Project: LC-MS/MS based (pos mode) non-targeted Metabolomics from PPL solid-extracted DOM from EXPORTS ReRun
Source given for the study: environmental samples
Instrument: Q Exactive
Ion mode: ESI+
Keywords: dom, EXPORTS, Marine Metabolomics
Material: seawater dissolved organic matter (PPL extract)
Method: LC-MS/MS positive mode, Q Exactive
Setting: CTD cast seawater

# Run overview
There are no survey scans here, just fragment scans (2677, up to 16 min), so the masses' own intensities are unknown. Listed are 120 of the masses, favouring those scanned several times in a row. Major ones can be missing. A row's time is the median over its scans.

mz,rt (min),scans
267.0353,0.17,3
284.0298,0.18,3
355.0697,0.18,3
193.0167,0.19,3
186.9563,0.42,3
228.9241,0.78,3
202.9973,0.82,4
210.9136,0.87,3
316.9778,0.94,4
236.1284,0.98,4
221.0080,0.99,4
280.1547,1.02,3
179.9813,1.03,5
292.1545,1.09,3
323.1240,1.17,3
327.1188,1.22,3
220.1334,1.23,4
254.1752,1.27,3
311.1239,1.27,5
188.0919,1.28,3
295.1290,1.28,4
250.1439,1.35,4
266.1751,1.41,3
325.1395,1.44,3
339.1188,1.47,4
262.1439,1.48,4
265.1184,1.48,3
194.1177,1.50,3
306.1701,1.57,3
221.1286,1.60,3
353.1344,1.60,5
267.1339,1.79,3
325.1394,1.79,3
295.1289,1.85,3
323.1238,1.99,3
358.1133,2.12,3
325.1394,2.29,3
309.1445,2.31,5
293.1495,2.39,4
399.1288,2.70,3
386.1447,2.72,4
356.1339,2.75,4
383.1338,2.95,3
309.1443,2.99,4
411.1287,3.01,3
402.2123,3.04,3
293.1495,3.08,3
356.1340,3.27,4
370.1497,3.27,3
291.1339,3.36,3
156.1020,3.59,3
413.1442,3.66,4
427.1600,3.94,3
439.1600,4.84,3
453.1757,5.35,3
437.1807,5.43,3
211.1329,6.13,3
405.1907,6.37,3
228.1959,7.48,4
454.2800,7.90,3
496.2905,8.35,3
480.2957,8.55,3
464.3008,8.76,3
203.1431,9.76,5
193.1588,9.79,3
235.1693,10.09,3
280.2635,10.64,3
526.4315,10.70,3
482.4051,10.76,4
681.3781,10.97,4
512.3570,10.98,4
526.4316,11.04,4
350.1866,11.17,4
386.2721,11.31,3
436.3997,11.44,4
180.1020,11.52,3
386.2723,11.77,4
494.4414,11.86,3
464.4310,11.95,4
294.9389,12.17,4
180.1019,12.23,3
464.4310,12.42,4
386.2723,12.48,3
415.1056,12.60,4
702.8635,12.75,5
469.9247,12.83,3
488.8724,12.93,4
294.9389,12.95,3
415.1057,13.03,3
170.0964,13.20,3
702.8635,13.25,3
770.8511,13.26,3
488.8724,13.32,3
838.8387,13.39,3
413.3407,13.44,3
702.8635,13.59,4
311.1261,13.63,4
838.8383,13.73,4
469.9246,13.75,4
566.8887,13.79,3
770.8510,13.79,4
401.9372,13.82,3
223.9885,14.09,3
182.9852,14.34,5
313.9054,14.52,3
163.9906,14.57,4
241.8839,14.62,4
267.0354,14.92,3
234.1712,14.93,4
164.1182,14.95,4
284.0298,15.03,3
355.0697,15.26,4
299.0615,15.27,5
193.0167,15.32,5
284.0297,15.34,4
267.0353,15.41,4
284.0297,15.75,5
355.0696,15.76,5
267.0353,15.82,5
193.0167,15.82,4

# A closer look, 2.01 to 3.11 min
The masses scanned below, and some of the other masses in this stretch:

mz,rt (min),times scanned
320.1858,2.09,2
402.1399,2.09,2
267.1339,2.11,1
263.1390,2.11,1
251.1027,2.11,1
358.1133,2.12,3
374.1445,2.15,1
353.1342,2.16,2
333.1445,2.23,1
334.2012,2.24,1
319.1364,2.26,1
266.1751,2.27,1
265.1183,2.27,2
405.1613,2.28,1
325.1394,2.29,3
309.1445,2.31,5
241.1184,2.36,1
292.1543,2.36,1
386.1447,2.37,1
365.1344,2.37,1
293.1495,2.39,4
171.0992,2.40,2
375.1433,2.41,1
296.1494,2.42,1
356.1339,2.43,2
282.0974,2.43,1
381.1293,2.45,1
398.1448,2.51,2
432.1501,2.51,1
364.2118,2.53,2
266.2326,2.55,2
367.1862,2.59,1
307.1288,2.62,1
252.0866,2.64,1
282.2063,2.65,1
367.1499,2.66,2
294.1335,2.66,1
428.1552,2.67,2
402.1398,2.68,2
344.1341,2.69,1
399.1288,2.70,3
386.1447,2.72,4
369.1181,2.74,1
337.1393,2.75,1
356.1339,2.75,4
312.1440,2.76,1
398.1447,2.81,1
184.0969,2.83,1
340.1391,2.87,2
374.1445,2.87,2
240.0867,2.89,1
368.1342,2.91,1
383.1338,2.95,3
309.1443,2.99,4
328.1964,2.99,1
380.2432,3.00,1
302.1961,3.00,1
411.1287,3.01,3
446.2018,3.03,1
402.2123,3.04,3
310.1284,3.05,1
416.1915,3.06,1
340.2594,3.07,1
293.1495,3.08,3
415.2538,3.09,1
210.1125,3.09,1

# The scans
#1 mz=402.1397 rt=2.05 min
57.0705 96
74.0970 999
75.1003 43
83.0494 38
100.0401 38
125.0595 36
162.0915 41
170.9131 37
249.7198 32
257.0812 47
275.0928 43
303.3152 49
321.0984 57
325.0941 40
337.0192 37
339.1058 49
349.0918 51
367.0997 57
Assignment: Ion formula probably C17H24NO10+. This ion alone may not settle the call.
Assigned peaks:
- m/z 349.0918 C17H17O8+ (2 H2O + NH3 lost)
- m/z 321.0984 C16H17O7+
- m/z 275.0928 C15H15O5+
- m/z 257.0812 C15H13O4+
- m/z 162.0915 C10H12NO+
- m/z 74.0970 C4H12N+
- m/z 57.0705 C4H9+

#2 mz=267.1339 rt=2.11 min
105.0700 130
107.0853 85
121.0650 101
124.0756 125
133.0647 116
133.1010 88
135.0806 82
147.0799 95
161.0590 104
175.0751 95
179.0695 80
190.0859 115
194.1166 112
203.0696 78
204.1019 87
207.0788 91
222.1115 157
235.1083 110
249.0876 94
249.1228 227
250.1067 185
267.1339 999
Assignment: Ion formula probably C13H19N2O4+. A better scan would help confirm this.
Assigned peaks:
- m/z 267.1339 C13H19N2O4+ precursor
- m/z 235.1083 C12H15N2O3+ (CH4O lost)
- m/z 204.1019 C12H14NO2+ (CH5NO2 lost)
- m/z 190.0859 C11H12NO2+ (C2H7NO2 lost)
- m/z 175.0751 C11H11O2+ (C2H8N2O2 lost)
- m/z 135.0806 C9H11O+
- m/z 133.1010 C10H13+
- m/z 133.0647 C9H9O+
- m/z 124.0756 C7H10NO+
- m/z 121.0650 C8H9O+
- m/z 107.0853 C8H11+
- m/z 105.0700 C8H9+

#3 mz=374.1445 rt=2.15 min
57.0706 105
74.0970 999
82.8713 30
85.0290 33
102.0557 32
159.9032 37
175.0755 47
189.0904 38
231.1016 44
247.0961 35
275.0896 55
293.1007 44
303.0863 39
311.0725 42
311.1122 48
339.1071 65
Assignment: Ion formula probably C16H24NO9+. A better scan would help confirm this.
Assigned peaks:
- m/z 231.1016 C14H15O3+
- m/z 175.0755 C11H11O2+
- m/z 74.0970 C4H12N+
- m/z 57.0706 C4H9+

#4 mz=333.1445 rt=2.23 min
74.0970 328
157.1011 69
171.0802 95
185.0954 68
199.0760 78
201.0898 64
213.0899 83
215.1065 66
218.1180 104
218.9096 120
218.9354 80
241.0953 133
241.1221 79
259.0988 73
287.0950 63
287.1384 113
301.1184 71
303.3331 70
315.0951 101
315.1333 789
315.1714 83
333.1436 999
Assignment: Ion formula probably C17H21N2O5+.

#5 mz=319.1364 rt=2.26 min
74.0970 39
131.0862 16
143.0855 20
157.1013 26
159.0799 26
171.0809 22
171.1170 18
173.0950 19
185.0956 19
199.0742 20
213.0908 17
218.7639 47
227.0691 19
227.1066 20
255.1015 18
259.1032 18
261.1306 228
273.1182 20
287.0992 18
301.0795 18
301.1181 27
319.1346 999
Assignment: By mass alone: 171.1170 C13H15+, 157.1013 C12H13+, 143.0855 C11H11+, 131.0862 C10H11+, 74.0970 C4H12N+. Formula: undetermined. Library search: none.

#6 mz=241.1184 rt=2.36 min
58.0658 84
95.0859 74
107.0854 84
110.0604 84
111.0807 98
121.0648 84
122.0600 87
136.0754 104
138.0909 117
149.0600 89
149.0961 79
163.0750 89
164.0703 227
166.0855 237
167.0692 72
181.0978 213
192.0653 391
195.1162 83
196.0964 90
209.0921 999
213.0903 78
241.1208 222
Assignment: Ion C11H17N2O4+, likely [M+H]+ of C11H16N2O4; structure open.
Assigned peaks:
- m/z 241.1208 C11H17N2O4+ precursor
- m/z 209.0921 C10H13N2O3+ (CH4O lost)
- m/z 196.0964 C10H14NO3+ (CH3NO lost)
- m/z 192.0653 C10H10NO3+
- m/z 181.0978 C9H13N2O2+ (C2H4O2 lost)
- m/z 164.0703 C9H10NO2+ (C2H7NO2 lost)
- m/z 163.0750 C10H11O2+ (CH6N2O2 lost)
- m/z 149.0961 C10H13O+ (CH4N2O3 lost)
- m/z 149.0600 C9H9O2+ (C2H8N2O2 lost)
- m/z 138.0909 C8H12NO+
- m/z 136.0754 C8H10NO+
- m/z 122.0600 C7H8NO+
- m/z 121.0648 C8H9O+
- m/z 111.0807 C7H11O+
- m/z 110.0604 C6H8NO+
- m/z 107.0854 C8H11+
- m/z 95.0859 C7H11+
- m/z 58.0658 C3H8N+

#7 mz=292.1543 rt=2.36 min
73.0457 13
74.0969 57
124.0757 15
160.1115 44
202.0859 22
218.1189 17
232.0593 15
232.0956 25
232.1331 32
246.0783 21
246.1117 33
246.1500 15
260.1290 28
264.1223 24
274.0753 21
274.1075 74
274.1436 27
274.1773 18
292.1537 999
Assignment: Composition C16H22NO4+; not identified further. A better scan would help confirm this.

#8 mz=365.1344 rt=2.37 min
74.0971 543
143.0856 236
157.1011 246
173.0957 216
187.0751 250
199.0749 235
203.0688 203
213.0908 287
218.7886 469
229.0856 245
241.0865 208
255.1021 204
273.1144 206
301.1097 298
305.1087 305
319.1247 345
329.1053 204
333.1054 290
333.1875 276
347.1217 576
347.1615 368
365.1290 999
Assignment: Ion formula probably C17H21N2O7+. This ion alone may not settle the call.

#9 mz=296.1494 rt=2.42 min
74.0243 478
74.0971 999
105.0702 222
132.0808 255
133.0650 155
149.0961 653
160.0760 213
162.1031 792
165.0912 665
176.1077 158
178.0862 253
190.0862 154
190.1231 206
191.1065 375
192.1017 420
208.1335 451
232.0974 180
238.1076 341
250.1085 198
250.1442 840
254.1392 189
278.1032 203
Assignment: Mass differences fit C2H2O to 254.1392, CH2O2 to 250.1442, C2H6O to 250.1085. By mass alone: 162.1031 C9H12N3+, 149.0961 C10H13O+, 132.0808 C9H10N+, 105.0702 C8H9+, 74.0971 C4H12N+, 74.0243 C2H4NO2+. Formula: undetermined. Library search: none.

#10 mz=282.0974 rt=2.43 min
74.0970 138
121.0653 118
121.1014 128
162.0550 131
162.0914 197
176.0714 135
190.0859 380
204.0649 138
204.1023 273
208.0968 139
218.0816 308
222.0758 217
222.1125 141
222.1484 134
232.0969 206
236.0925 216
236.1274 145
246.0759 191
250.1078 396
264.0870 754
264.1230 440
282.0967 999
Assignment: Ion C13H16NO6+, likely [M+H]+ of C13H15NO6; structure open.
Assigned peaks:
- m/z 282.0967 C13H16NO6+ precursor
- m/z 264.0870 C13H14NO5+ (H2O lost)
- m/z 246.0759 C13H12NO4+ (2 H2O lost)
- m/z 236.0925 C12H14NO4+ (CH2O2 lost)
- m/z 222.0758 C11H12NO4+ (C2H4O2 lost)
- m/z 218.0816 C12H12NO3+ (CH2O2 + H2O lost)
- m/z 208.0968 C11H14NO3+ (C2H2O3 lost)
- m/z 204.1023 C12H14NO2+ (CH2O4 lost)
- m/z 190.0859 C11H12NO2+ (C2H4O4 lost)
- m/z 176.0714 C10H10NO2+
- m/z 162.0914 C10H12NO+
- m/z 162.0550 C9H8NO2+
- m/z 121.1014 C9H13+
- m/z 121.0653 C8H9O+

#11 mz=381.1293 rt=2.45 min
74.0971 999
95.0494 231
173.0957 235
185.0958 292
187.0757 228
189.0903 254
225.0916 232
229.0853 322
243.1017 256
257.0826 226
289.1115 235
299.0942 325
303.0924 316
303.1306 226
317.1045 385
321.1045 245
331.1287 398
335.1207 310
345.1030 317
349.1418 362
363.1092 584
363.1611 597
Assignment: By mass alone: 95.0494 C6H7O+, 74.0971 C4H12N+. Formula: undetermined. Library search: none.

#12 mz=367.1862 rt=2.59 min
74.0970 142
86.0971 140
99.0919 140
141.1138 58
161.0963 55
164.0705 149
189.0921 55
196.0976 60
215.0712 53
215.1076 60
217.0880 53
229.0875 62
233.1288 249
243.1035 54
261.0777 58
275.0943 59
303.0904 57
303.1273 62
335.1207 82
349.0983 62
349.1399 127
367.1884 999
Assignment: Ion formula probably C18H27N2O6+.
Assigned peaks:
- m/z 367.1884 C18H27N2O6+ precursor
- m/z 233.1288 C13H17N2O2+
- m/z 215.1076 C14H15O2+
- m/z 196.0976 C10H14NO3+
- m/z 189.0921 C12H13O2+
- m/z 164.0705 C9H10NO2+
- m/z 161.0963 C11H13O+
- m/z 99.0919 C5H11N2+
- m/z 86.0971 C5H12N+
- m/z 74.0970 C4H12N+

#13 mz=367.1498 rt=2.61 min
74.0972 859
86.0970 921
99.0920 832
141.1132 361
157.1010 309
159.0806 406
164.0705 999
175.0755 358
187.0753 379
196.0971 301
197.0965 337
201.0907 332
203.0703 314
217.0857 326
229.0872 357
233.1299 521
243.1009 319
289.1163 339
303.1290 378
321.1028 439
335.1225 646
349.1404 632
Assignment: Ion formula probably C17H23N2O7+.
Assigned peaks:
- m/z 349.1404 C17H21N2O6+ (H2O lost)
- m/z 289.1163 C12H19NO7+•
- m/z 233.1299 C13H17N2O2+
- m/z 229.0872 C14H13O3+
- m/z 217.0857 C13H13O3+
- m/z 203.0703 C12H11O3+
- m/z 201.0907 C13H13O2+
- m/z 197.0965 C14H13O+
- m/z 196.0971 C10H14NO3+
- m/z 187.0753 C12H11O2+
- m/z 175.0755 C11H11O2+
- m/z 164.0705 C9H10NO2+
- m/z 159.0806 C11H11O+
- m/z 157.1010 C12H13+
- m/z 99.0920 C5H11N2+
- m/z 86.0970 C5H12N+
- m/z 74.0972 C4H12N+

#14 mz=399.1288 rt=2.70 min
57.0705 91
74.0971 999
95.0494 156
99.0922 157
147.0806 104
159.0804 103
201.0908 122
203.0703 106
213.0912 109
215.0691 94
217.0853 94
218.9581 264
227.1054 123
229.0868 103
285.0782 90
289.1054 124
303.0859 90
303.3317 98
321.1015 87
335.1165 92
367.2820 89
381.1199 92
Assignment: Ion formula probably C18H23O10+. A better scan would help confirm this. Much of the strong signal is not assigned to this ion.

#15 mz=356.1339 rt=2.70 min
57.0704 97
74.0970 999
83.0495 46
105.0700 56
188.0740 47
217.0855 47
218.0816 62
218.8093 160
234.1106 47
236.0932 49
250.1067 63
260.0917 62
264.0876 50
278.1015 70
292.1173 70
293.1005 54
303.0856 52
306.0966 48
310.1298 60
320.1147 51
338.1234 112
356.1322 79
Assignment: Ion C16H22NO8+, likely [M+H]+ of C16H21NO8; structure open. A better scan would help confirm this.
Assigned peaks:
- m/z 356.1322 C16H22NO8+ precursor
- m/z 338.1234 C16H20NO7+ (H2O lost)
- m/z 320.1147 C16H18NO6+ (2 H2O lost)
- m/z 310.1298 C15H20NO6+ (CH2O2 lost)
- m/z 264.0876 C13H14NO5+ (C3H8O3 lost)
- m/z 260.0917 C14H14NO4+
- m/z 236.0932 C12H14NO4+
- m/z 218.0816 C12H12NO3+
- m/z 105.0700 C8H9+
- m/z 83.0495 C5H7O+
- m/z 74.0970 C4H12N+
- m/z 57.0704 C4H9+

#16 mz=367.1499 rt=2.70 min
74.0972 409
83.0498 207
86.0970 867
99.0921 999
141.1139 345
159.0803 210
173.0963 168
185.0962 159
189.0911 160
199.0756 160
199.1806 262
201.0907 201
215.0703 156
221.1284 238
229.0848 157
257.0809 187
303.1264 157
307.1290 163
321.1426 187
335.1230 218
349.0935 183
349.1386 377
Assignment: Ion formula probably C17H23N2O7+. This ion alone may not settle the call.
Assigned peaks:
- m/z 307.1290 C15H19N2O5+ (C2H4O2 lost)
- m/z 257.0809 C15H13O4+
- m/z 221.1284 C12H17N2O2+
- m/z 215.0703 C13H11O3+
- m/z 201.0907 C13H13O2+
- m/z 199.0756 C13H11O2+
- m/z 189.0911 C12H13O2+
- m/z 185.0962 C13H13O+
- m/z 173.0963 C12H13O+
- m/z 159.0803 C11H11O+
- m/z 99.0921 C5H11N2+
- m/z 86.0970 C5H12N+
- m/z 83.0498 C5H7O+
- m/z 74.0972 C4H12N+

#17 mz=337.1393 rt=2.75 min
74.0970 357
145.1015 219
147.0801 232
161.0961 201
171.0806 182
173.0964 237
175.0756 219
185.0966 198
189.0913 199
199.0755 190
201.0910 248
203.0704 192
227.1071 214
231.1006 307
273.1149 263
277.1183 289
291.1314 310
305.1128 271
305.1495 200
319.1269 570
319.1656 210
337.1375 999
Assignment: Mass differences fit C2H4O2 to 277.1183. By mass alone: 171.0806 C12H11O+, 161.0961 C11H13O+, 145.1015 C11H13+, 74.0970 C4H12N+. Formula: undetermined. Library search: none.

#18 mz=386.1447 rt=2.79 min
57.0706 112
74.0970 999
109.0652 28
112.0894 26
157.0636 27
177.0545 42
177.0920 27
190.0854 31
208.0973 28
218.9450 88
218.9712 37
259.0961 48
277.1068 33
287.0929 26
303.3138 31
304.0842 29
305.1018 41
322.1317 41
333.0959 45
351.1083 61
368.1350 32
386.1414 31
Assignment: Ion formula probably C17H24NO9+. This ion alone may not settle the call.
Assigned peaks:
- m/z 386.1414 C17H24NO9+ precursor
- m/z 351.1083 C17H19O8+ (H2O + NH3 lost)
- m/z 177.0545 C10H9O3+
- m/z 57.0706 C4H9+

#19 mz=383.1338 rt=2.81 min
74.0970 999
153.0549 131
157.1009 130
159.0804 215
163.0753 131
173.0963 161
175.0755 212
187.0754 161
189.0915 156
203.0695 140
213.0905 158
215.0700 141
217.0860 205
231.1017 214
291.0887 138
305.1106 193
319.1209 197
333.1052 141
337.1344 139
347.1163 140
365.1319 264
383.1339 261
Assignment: Ion C18H23O9+, likely [M+H]+ of C18H22O9; structure open. A better scan would help confirm this.
Assigned peaks:
- m/z 383.1339 C18H23O9+ precursor
- m/z 231.1017 C14H15O3+
- m/z 217.0860 C13H13O3+
- m/z 215.0700 C13H11O3+
- m/z 189.0915 C12H13O2+
- m/z 187.0754 C12H11O2+
- m/z 175.0755 C11H11O2+
- m/z 173.0963 C12H13O+
- m/z 163.0753 C10H11O2+
- m/z 159.0804 C11H11O+
- m/z 157.1009 C12H13+
- m/z 153.0549 C8H9O3+

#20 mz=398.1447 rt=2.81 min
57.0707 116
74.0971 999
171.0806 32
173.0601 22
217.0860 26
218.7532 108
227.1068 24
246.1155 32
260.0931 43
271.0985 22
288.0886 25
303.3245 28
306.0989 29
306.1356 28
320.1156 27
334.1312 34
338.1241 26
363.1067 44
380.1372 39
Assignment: Ion formula probably C18H24NO9+. This ion alone may not settle the call.
Assigned peaks:
- m/z 260.0931 C14H14NO4+
- m/z 74.0971 C4H12N+
- m/z 57.0707 C4H9+

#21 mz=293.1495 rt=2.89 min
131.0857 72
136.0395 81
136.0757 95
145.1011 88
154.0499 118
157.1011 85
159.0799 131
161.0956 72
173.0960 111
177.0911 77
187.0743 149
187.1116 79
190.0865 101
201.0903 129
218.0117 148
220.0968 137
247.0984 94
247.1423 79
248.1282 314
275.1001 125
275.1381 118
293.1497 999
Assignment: Ion formula probably C15H21N2O4+. A better scan would help confirm this.
Assigned peaks:
- m/z 293.1497 C15H21N2O4+ precursor
- m/z 248.1282 C14H18NO3+ (CH3NO lost)
- m/z 220.0968 C12H14NO3+ (C3H7NO lost)
- m/z 190.0865 C11H12NO2+
- m/z 187.1116 C13H15O+
- m/z 177.0911 C11H13O2+
- m/z 173.0960 C12H13O+
- m/z 161.0956 C11H13O+
- m/z 157.1011 C12H13+
- m/z 154.0499 C7H8NO3+
- m/z 145.1011 C11H13+
- m/z 136.0757 C8H10NO+
- m/z 136.0395 C7H6NO2+
- m/z 131.0857 C10H11+
Ranked candidates for C15H20N2O4 [M+H]+:
- Bripiodionen, CC(C)C1OC(=C2C(=O)C(CC(N)=O)N=C2O)C=CC1C, p=0.13
- other, p=0.87

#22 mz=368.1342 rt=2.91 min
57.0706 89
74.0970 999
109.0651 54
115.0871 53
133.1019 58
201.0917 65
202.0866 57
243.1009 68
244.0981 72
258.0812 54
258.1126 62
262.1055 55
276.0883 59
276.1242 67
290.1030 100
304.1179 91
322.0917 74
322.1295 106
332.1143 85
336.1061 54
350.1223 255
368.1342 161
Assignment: Ion formula probably C17H22NO8+. A better scan would help confirm this.
Assigned peaks:
- m/z 368.1342 C17H22NO8+ precursor
- m/z 332.1143 C17H18NO6+ (2 H2O lost)
- m/z 322.1295 C16H20NO6+ (CH2O2 lost)
- m/z 304.1179 C16H18NO5+ (CH2O2 + H2O lost)
- m/z 290.1030 C15H16NO5+ (C2H6O3 lost)
- m/z 276.1242 C15H18NO4+ (C2H4O4 lost)
- m/z 276.0883 C14H14NO5+ (C3H8O3 lost)
- m/z 258.1126 C15H16NO3+
- m/z 244.0981 C14H14NO3+
- m/z 202.0866 C12H12NO2+
- m/z 201.0917 C13H13O2+
- m/z 133.1019 C10H13+
- m/z 109.0651 C7H9O+
- m/z 74.0970 C4H12N+
- m/z 57.0706 C4H9+

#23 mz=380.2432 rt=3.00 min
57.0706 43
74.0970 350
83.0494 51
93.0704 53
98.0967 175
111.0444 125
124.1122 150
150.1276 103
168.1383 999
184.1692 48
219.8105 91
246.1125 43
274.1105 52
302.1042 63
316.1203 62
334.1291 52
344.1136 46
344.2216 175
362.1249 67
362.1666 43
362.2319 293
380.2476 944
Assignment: By mass alone: 124.1122 C8H14N+, 111.0444 C6H7O2+, 98.0967 C6H12N+, 93.0704 C7H9+, 83.0494 C5H7O+, 74.0970 C4H12N+. Formula: undetermined. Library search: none.

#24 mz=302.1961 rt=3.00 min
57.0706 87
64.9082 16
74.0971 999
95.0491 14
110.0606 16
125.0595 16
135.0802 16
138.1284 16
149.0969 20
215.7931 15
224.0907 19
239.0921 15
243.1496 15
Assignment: Ion formula probably C15H28NO5+.
Assigned peaks:
- m/z 74.0971 C4H12N+
- m/z 57.0706 C4H9+

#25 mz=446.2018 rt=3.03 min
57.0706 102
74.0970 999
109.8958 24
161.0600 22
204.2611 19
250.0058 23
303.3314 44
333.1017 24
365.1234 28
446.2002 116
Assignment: By mass alone: 74.0970 C4H12N+. Candidate ion formulas, none certain: C20H32NO10+ 0.55. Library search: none.

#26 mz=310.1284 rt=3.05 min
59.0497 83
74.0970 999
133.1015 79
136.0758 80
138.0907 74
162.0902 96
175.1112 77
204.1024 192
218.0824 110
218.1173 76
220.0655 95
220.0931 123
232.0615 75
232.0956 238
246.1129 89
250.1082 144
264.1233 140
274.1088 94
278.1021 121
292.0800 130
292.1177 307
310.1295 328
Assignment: Ion C15H20NO6+, likely [M+H]+ of C15H19NO6; structure open.
Assigned peaks:
- m/z 310.1295 C15H20NO6+ precursor
- m/z 274.1088 C15H16NO4+ (2 H2O lost)
- m/z 264.1233 C14H18NO4+ (CH2O2 lost)
- m/z 250.1082 C13H16NO4+ (C2H4O2 lost)
- m/z 246.1129 C14H16NO3+ (CH2O2 + H2O lost)
- m/z 232.0615 C12H10NO4+
- m/z 218.1173 C13H16NO2+ (C2H4O4 lost)
- m/z 218.0824 C12H12NO3+ (C3H8O3 lost)
- m/z 204.1024 C12H14NO2+
- m/z 136.0758 C8H10NO+
- m/z 133.1015 C10H13+
- m/z 74.0970 C4H12N+
- m/z 59.0497 C3H7O+

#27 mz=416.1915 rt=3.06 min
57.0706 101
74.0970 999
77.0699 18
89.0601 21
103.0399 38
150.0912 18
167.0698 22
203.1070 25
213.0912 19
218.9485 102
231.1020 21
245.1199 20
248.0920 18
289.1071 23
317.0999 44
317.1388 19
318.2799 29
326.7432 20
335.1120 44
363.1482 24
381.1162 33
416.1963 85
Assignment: Ion formula probably C19H30NO9+. This spectrum alone may not be enough to confirm it.
Assigned peaks:
- m/z 416.1963 C19H30NO9+ precursor
- m/z 57.0706 C4H9+

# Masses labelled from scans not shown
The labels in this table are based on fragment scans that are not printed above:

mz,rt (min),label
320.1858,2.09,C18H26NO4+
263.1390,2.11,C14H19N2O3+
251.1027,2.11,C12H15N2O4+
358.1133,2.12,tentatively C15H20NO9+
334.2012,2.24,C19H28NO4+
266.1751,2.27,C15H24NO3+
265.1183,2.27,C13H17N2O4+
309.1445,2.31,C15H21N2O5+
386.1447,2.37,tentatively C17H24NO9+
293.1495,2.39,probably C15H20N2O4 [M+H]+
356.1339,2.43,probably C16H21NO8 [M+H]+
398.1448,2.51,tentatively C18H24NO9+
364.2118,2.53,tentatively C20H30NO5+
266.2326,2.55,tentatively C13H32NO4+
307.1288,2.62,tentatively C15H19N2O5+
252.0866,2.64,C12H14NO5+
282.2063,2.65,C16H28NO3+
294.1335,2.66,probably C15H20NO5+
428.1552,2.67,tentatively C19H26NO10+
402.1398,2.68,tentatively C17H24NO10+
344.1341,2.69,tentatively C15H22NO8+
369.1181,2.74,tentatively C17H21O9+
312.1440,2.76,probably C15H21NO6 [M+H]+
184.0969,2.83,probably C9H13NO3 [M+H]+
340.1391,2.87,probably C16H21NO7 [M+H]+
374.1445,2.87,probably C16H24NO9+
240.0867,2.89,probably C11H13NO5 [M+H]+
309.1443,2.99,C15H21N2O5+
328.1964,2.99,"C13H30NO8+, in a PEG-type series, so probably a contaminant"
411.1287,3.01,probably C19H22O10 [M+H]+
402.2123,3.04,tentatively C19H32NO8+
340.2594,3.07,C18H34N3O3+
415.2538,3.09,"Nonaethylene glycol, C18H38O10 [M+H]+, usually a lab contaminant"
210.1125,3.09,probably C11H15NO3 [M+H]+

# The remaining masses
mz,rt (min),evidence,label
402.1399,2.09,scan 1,tentatively C17H24NO10+
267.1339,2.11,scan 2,tentatively C13H19N2O4+
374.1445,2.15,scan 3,tentatively C16H24NO9+
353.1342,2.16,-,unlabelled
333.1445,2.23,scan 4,tentatively C17H21N2O5+
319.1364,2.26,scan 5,unlabelled
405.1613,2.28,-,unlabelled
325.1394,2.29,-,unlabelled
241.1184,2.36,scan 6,probably C11H16N2O4 [M+H]+
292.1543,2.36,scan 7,probably C16H22NO4+
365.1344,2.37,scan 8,tentatively C17H21N2O7+
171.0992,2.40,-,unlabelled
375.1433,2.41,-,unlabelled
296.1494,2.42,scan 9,unlabelled
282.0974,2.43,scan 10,probably C13H15NO6 [M+H]+
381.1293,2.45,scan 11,unlabelled
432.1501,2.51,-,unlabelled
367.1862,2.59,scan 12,tentatively C18H27N2O6+
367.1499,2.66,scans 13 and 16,tentatively C17H23N2O7+
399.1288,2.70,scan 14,tentatively C18H23O10+ (the spectrum may be mixed)
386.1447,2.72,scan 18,tentatively C17H24NO9+
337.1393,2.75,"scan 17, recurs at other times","unlabelled (perhaps background, or a peak's tail)"
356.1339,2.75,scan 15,probably C16H21NO8 [M+H]+
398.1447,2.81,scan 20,tentatively C18H24NO9+
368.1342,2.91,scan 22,tentatively C17H22NO8+
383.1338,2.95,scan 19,probably C18H22O9 [M+H]+
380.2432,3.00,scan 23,unlabelled
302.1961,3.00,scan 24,tentatively C15H28NO5+
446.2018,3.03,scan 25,unlabelled
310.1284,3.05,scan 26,probably C15H19NO6 [M+H]+
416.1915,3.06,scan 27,tentatively C19H30NO9+
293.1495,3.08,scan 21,tentatively C15H21N2O4+